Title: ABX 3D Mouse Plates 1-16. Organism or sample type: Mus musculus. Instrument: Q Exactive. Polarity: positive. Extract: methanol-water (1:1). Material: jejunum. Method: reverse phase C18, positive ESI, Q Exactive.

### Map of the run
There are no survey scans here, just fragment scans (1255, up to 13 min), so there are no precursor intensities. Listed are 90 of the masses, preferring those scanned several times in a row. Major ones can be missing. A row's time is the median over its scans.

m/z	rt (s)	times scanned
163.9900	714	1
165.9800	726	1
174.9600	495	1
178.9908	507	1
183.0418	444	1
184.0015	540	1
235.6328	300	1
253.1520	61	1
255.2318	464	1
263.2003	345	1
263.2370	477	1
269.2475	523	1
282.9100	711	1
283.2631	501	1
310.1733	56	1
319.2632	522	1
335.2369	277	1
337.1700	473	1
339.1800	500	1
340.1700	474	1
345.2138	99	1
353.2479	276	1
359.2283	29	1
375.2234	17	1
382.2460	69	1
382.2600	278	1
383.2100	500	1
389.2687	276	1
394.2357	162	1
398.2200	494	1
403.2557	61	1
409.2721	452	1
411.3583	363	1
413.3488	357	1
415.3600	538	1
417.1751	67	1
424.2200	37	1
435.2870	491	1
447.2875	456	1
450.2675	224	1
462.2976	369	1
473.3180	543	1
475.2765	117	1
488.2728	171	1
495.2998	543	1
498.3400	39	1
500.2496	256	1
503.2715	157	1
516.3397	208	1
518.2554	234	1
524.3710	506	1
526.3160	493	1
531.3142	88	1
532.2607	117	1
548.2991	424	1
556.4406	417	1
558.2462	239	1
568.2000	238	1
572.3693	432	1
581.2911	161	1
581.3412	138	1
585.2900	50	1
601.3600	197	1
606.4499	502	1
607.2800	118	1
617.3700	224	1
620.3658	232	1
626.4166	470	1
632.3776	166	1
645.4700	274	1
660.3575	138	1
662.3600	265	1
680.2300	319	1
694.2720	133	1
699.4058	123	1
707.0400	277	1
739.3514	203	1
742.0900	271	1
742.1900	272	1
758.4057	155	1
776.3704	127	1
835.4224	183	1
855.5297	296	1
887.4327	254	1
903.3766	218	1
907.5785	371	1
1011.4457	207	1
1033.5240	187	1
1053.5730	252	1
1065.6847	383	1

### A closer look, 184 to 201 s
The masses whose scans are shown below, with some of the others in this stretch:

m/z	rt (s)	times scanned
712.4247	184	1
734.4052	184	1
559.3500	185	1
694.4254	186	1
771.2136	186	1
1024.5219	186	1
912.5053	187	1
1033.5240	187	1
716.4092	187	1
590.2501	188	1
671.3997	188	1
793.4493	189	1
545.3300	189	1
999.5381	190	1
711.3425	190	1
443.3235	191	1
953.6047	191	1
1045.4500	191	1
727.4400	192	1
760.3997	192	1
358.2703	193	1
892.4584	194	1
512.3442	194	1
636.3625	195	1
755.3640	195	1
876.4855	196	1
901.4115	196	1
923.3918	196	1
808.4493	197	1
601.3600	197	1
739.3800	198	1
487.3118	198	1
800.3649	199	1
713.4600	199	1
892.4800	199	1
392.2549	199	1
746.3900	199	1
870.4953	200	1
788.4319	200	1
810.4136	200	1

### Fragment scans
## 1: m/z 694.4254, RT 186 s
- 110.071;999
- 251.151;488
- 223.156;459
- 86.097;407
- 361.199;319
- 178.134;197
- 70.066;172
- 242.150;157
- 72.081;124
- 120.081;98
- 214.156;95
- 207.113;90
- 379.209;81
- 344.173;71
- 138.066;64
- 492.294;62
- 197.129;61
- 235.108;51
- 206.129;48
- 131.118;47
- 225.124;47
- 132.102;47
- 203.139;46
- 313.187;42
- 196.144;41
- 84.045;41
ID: Ion C32H56N9O8+, likely [M+H]+ of C32H55N9O8; structure open.
Annotated peaks:
  492.294 = C23H38N7O5+
  361.199 = C17H25N6O3+
  251.151 = C12H19N4O2+
  242.150 = C11H20N3O3+
  235.108 = C12H15N2O3+
  225.124 = C11H17N2O3+
  223.156 = C11H19N4O+
  214.156 = C10H20N3O2+
  207.113 = C11H15N2O2+
  206.129 = C11H16N3O+
  203.139 = C9H19N2O3+
  197.129 = C10H17N2O2+
  196.144 = C10H18N3O+
  178.134 = C10H16N3+
  138.066 = C6H8N3O+
  132.102 = C6H14NO2+
  131.118 = C6H15N2O+
  120.081 = C8H10N+
  110.071 = C5H8N3+
  86.097 = C5H12N+
  84.045 = C4H6NO+
  72.081 = C4H10N+
  70.066 = C4H8N+

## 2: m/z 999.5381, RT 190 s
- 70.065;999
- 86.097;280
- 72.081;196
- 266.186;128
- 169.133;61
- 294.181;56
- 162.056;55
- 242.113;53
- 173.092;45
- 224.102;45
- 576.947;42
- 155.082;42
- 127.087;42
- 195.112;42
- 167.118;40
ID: By mass alone: 169.133 C9H17N2O+, 86.097 C5H12N+, 72.081 C4H10N+, 70.065 C4H8N+.

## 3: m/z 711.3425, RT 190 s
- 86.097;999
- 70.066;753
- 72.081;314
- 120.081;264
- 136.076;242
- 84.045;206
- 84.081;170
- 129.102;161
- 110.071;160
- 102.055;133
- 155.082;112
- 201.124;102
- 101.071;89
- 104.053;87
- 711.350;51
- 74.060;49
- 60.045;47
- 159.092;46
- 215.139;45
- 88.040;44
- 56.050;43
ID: Candidate ion formulas, none certain: C45H47N2O6+ 0.11. By mass alone: 155.082 C7H11N2O2+, 136.076 C8H10NO+, 120.081 C8H10N+, 110.071 C5H8N3+, 102.055 C4H8NO2+, 101.071 C4H9N2O+, 86.097 C5H12N+, 84.081 C5H10N+, 84.045 C4H6NO+, 72.081 C4H10N+, 70.066 C4H8N+.

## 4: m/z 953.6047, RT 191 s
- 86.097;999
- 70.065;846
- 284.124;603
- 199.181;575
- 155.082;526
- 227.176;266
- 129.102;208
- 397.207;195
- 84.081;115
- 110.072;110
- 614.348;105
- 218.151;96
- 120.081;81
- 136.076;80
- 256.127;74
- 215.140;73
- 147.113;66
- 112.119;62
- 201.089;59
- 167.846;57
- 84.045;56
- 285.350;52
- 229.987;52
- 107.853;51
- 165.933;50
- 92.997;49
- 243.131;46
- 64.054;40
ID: Ion C45H81N10O12+, likely [M+H]+ of C45H80N10O12; structure open.
Annotated peaks:
  614.348 = C22H48N9O11+
  284.124 = C12H18N3O5+
  227.176 = C12H23N2O2+
  218.151 = C9H20N3O3+
  201.089 = C9H9N6+
  199.181 = C11H23N2O+
  155.082 = C7H11N2O2+
  147.113 = C6H15N2O2+
  136.076 = C8H10NO+
  120.081 = C8H10N+
  110.072 = C5H8N3+
  86.097 = C5H12N+
  84.081 = C5H10N+
  84.045 = C4H6NO+
  70.065 = C4H8N+

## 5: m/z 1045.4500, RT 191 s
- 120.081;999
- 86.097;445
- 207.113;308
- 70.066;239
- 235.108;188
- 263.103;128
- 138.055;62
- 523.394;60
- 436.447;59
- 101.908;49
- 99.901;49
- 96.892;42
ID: Ion formula probably C46H65N10O18+.
Annotated peaks:
  263.103 = C13H15N2O4+
  235.108 = C12H15N2O3+
  207.113 = C11H15N2O2+
  138.055 = C7H8NO2+
  120.081 = C8H10N+
  86.097 = C5H12N+
  70.066 = C4H8N+

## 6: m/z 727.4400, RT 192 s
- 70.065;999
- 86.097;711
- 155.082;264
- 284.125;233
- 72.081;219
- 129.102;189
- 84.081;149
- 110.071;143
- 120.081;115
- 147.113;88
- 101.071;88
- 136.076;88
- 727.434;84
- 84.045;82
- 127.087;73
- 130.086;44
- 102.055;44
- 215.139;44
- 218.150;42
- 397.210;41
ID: By mass alone: 155.082 C7H11N2O2+, 147.113 C6H15N2O2+, 136.076 C8H10NO+, 127.087 C6H11N2O+, 120.081 C8H10N+, 110.071 C5H8N3+, 101.071 C4H9N2O+, 86.097 C5H12N+, 84.081 C5H10N+, 84.045 C4H6NO+, 72.081 C4H10N+, 70.065 C4H8N+.

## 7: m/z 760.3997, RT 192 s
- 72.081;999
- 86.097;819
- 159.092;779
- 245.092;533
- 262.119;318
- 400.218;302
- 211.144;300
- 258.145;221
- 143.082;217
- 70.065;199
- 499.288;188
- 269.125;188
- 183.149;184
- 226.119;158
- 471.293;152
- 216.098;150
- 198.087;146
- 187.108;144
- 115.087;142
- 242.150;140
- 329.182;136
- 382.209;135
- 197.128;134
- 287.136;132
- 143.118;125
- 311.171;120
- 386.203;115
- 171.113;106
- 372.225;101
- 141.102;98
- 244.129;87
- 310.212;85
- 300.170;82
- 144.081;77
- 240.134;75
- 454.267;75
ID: Ion C35H54N9O10+, likely [M+H]+ of C35H53N9O10; structure open. Likely class: Polypeptides.
Annotated peaks:
  499.288 = C22H39N6O7+
  310.212 = C16H28N3O3+
  269.125 = C11H17N4O4+
  262.119 = C13H16N3O3+
  258.145 = C11H20N3O4+
  245.092 = C13H13N2O3+
  244.129 = C10H18N3O4+
  242.150 = C11H20N3O3+
  240.134 = C11H18N3O3+
  226.119 = C10H16N3O3+
  216.098 = C8H14N3O4+
  211.144 = C11H19N2O2+
  198.087 = C8H12N3O3+
  197.128 = C10H17N2O2+
  187.108 = C8H15N2O3+
  183.149 = C10H19N2O+
  171.113 = C8H15N2O2+
  159.092 = C10H11N2+
  144.081 = C10H10N+
  143.118 = C7H15N2O+
  143.082 = C6H11N2O2+
  141.102 = C7H13N2O+
  115.087 = C5H11N2O+
  86.097 = C5H12N+
  72.081 = C4H10N+
  70.065 = C4H8N+

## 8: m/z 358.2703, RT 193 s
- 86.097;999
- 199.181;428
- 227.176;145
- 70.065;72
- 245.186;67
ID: Ion C18H36N3O4+, likely [M+H]+ of C18H35N3O4; structure open.
Candidates for C18H35N3O4 [M+H]+, with the chance of each:
  Leu-leu-leu, CC(C)CC(N)C(=O)NC(CC(C)C)C(=O)NC(CC(C)C)C(=O)O (15%)
  Ile-Ile-Ile, CCC(C)C(N)C(=O)NC(C(=O)NC(C(=O)O)C(C)CC)C(C)CC (4%)
  other (81%)
Annotated peaks:
  245.186 = C12H25N2O3+
  227.176 = C12H23N2O2+
  199.181 = C11H23N2O+
  86.097 = C5H12N+
  70.065 = C4H8N+

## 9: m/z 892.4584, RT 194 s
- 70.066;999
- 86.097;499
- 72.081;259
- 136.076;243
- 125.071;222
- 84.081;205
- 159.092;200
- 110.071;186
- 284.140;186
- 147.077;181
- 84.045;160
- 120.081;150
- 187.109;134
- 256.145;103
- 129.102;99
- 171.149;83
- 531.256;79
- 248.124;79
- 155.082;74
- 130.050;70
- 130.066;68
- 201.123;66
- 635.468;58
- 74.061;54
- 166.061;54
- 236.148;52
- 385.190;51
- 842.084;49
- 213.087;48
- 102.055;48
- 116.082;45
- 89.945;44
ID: Tentatively CC(C)C(N)C(=O)NC(C(=O)NC(Cc1ccc(O)cc1)C(=O)N1CCCC1C(=O)NC(Cc1c[nH]c2ccccc12)C(=O)NC(C(=O)NC(CCC(N)=O)C(=O)O)C(C)O)C(C)C or a related isomer (C44H61N9O11, [M+H]+).
Annotated peaks:
  284.140 = C16H18N3O2+
  256.145 = C15H18N3O+
  248.124 = C9H18N3O5+
  213.087 = C9H13N2O4+
  201.123 = C9H17N2O3+
  171.149 = C9H19N2O+
  166.061 = C7H8N3O2+
  159.092 = C10H11N2+
  155.082 = C7H11N2O2+
  147.077 = C5H11N2O3+
  136.076 = C8H10NO+
  130.066 = C9H8N+
  130.050 = C5H8NO3+
  125.071 = C6H9N2O+
  120.081 = C8H10N+
  116.082 = C4H10N3O+
  110.071 = C5H8N3+
  102.055 = C4H8NO2+
  86.097 = C5H12N+
  84.081 = C5H10N+
  84.045 = C4H6NO+
  74.061 = C3H8NO+
  72.081 = C4H10N+
  70.066 = C4H8N+

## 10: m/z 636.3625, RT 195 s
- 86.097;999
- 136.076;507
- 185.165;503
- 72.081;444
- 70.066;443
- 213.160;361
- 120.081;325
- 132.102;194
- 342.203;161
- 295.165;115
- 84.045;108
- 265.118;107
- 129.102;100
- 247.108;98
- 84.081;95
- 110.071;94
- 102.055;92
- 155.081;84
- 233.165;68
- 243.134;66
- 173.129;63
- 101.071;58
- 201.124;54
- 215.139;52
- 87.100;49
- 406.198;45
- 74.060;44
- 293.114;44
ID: Ion C31H50N5O9+, likely [M+H]+ of C31H49N5O9; structure open.
Annotated peaks:
  406.198 = C20H28N3O6+
  342.203 = C16H28N3O5+
  295.165 = C15H23N2O4+
  293.114 = C14H17N2O5+
  265.118 = C13H17N2O4+
  247.108 = C13H15N2O3+
  243.134 = C11H19N2O4+
  233.165 = C14H21N2O+
  215.139 = C10H19N2O3+
  213.160 = C11H21N2O2+
  201.124 = C9H17N2O3+
  185.165 = C10H21N2O+
  173.129 = C8H17N2O2+
  155.081 = C7H11N2O2+
  136.076 = C8H10NO+
  132.102 = C6H14NO2+
  120.081 = C8H10N+
  110.071 = C5H8N3+
  102.055 = C4H8NO2+
  101.071 = C4H9N2O+
  86.097 = C5H12N+
  84.081 = C5H10N+
  84.045 = C4H6NO+
  74.060 = C3H8NO+
  72.081 = C4H10N+
  70.066 = C4H8N+

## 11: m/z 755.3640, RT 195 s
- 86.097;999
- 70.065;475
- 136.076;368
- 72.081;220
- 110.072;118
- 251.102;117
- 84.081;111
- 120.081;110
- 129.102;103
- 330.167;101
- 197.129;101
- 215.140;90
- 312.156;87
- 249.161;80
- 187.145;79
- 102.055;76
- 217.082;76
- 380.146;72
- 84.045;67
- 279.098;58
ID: Ion formula probably C34H55N6O11S+.
Annotated peaks:
  330.167 = C14H24N3O6+
  312.156 = C14H22N3O5+
  279.098 = C13H15N2O5+
  251.102 = C12H15N2O4+
  249.161 = C14H21N2O2+
  217.082 = C8H13N2O5+
  215.140 = C10H19N2O3+
  197.129 = C10H17N2O2+
  187.145 = C9H19N2O2+
  136.076 = C8H10NO+
  120.081 = C8H10N+
  110.072 = C5H8N3+
  102.055 = C4H8NO2+
  86.097 = C5H12N+
  84.081 = C5H10N+
  84.045 = C4H6NO+
  72.081 = C4H10N+
  70.065 = C4H8N+

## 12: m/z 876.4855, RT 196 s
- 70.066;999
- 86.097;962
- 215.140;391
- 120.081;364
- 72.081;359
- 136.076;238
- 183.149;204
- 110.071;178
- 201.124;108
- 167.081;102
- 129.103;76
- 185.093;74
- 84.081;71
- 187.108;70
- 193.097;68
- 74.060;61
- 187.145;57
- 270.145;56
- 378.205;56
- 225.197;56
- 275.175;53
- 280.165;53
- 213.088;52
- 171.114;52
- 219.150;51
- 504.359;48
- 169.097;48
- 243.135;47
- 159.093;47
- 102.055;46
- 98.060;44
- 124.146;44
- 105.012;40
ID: By mass alone: 136.076 C8H10NO+, 120.081 C8H10N+, 110.071 C5H8N3+, 86.097 C5H12N+, 84.081 C5H10N+, 74.060 C3H8NO+, 72.081 C4H10N+, 70.066 C4H8N+.

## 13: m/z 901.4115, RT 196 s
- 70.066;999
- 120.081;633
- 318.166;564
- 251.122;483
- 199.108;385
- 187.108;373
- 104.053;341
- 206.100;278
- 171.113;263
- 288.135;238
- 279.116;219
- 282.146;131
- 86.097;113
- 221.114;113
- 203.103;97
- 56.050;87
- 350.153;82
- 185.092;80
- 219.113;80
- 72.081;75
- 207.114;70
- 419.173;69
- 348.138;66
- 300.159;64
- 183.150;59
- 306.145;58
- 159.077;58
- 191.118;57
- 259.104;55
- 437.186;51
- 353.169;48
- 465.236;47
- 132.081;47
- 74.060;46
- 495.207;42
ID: Ion formula probably C42H61N8O12S+.
Candidates for C42H60N8O12S [M+H]+, with the chance of each:
  CSCCC(N)C(=O)NC(Cc1ccccc1)C(=O)NC(C)C(=O)NC(CO)C(=O)NC(Cc1ccccc1)C(=O)N1CCCC1C(=O)NC(C(=O)NC(C(=O)O)C(C)O)C(C)O (in silico) (12%)
  other (88%)
Annotated peaks:
  318.166 = C13H24N3O6+
  259.104 = C9H15N4O5+
  221.114 = C8H17N2O5+
  203.103 = C8H15N2O4+
  191.118 = C11H15N2O+
  187.108 = C8H15N2O3+
  183.150 = C10H19N2O+
  171.113 = C8H15N2O2+
  159.077 = C6H11N2O3+
  132.081 = C9H10N+
  120.081 = C8H10N+
  104.053 = C4H10NS+
  86.097 = C5H12N+
  74.060 = C3H8NO+
  72.081 = C4H10N+
  70.066 = C4H8N+
  56.050 = C3H6N+

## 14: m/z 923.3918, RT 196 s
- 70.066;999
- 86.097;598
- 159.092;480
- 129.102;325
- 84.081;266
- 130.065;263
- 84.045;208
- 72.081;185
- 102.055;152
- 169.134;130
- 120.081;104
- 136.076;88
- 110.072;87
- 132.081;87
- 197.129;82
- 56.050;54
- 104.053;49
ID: Ion formula probably C47H55N8O12+. The call may need more than this one scan.
Annotated peaks:
  197.129 = C10H17N2O2+
  169.134 = C9H17N2O+
  159.092 = C10H11N2+
  136.076 = C8H10NO+
  132.081 = C9H10N+
  130.065 = C9H8N+
  120.081 = C8H10N+
  110.072 = C5H8N3+
  102.055 = C4H8NO2+
  86.097 = C5H12N+
  84.081 = C5H10N+
  84.045 = C4H6NO+
  72.081 = C4H10N+
  70.066 = C4H8N+
  56.050 = C3H6N+

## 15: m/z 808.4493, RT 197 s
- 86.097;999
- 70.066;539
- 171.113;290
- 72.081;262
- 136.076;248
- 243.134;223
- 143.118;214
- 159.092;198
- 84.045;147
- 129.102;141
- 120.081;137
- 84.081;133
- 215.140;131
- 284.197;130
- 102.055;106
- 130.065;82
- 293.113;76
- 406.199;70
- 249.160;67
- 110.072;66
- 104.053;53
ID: By mass alone: 171.113 C8H15N2O2+, 159.092 C10H11N2+, 143.118 C7H15N2O+, 136.076 C8H10NO+, 130.065 C9H8N+, 120.081 C8H10N+, 110.072 C5H8N3+, 102.055 C4H8NO2+, 86.097 C5H12N+, 84.081 C5H10N+, 84.045 C4H6NO+, 72.081 C4H10N+, 70.066 C4H8N+.

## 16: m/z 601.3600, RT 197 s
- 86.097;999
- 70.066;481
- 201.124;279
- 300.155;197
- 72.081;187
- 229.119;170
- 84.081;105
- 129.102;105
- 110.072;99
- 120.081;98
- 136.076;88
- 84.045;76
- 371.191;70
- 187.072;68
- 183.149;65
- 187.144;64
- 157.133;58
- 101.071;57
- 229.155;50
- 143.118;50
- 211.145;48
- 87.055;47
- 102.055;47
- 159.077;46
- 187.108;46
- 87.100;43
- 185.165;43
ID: Candidate ion formulas, none certain: C32H49N4O7+ 0.24. By mass alone: 157.133 C8H17N2O+, 136.076 C8H10NO+, 120.081 C8H10N+, 110.072 C5H8N3+, 101.071 C4H9N2O+, 86.097 C5H12N+, 84.081 C5H10N+, 84.045 C4H6NO+, 72.081 C4H10N+, 70.066 C4H8N+.

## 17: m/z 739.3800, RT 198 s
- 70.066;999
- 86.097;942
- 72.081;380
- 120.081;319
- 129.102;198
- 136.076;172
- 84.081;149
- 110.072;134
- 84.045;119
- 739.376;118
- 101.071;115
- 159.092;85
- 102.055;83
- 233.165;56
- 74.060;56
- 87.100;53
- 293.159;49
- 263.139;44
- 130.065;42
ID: Candidate ion formulas, none certain: C40H55N2O11+ 0.11. By mass alone: 159.092 C10H11N2+, 136.076 C8H10NO+, 120.081 C8H10N+, 110.072 C5H8N3+, 102.055 C4H8NO2+, 101.071 C4H9N2O+, 86.097 C5H12N+, 84.081 C5H10N+, 84.045 C4H6NO+, 74.060 C3H8NO+, 72.081 C4H10N+, 70.066 C4H8N+.

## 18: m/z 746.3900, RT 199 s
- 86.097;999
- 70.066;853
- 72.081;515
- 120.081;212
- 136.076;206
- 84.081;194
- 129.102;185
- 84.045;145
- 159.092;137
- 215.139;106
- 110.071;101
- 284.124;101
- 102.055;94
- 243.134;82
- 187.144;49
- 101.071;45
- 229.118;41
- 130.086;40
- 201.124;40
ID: By mass alone: 159.092 C10H11N2+, 136.076 C8H10NO+, 120.081 C8H10N+, 110.071 C5H8N3+, 102.055 C4H8NO2+, 86.097 C5H12N+, 84.081 C5H10N+, 84.045 C4H6NO+, 72.081 C4H10N+, 70.066 C4H8N+.

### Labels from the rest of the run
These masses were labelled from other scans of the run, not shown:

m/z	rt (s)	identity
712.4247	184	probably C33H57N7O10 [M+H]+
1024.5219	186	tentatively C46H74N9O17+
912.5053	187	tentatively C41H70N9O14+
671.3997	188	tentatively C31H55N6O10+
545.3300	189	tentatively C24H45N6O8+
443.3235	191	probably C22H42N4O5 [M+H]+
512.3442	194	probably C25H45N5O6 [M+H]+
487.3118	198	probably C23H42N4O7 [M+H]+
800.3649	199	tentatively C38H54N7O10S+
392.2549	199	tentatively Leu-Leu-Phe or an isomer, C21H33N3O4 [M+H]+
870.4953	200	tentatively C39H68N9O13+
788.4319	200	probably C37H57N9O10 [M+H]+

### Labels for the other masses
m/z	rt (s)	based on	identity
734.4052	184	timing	probably [M+Na]+ of the molecule that gives 712.4247 (C33H57N7O10)
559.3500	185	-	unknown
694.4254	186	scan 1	probably C32H55N9O8 [M+H]+
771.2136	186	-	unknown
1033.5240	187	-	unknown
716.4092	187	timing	probably [M+Na]+ of the molecule that gives 694.4254 (C32H55N9O8)
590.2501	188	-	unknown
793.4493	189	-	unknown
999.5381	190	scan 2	unknown
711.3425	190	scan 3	unknown
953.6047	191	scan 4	probably C45H80N10O12 [M+H]+
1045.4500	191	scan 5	tentatively C46H65N10O18+
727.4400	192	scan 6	unknown
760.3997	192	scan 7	probably C35H53N9O10 [M+H]+
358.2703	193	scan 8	probably C18H35N3O4 [M+H]+
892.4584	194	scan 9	tentatively CC(C)C(N)C(=O)NC(C(=O)NC(Cc1ccc(O)cc1)C(=O)N1CCCC1C(=O)NC(Cc1c[nH]c2ccccc12)C(=O)NC(C(=O)NC(CCC(N)=O)C(=O)O)C(C)O)C(C)C or an isomer, C44H61N9O11 [M+H]+
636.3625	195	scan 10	probably C31H49N5O9 [M+H]+
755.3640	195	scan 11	tentatively C34H55N6O11S+
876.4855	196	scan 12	unknown
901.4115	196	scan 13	tentatively C42H61N8O12S+
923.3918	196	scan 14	tentatively C47H55N8O12+
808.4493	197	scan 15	unknown
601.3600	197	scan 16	unknown
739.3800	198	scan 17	unknown
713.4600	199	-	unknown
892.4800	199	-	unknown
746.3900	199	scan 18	unknown
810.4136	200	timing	probably [M+Na]+ of the molecule that gives 788.4319 (C37H57N9O10)

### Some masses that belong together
- At 184 s, 2 masses probably come from one molecule, C33H57N7O10: 712.4247 [M+H]+ and 734.4052 [M+Na]+.
- At 186 s, 2 masses probably come from one molecule, C32H55N9O8: 694.4254 [M+H]+ and 716.4092 [M+Na]+.
- At 200 s, 2 masses probably come from one molecule, C37H57N9O10: 788.4319 [M+H]+ and 810.4136 [M+Na]+.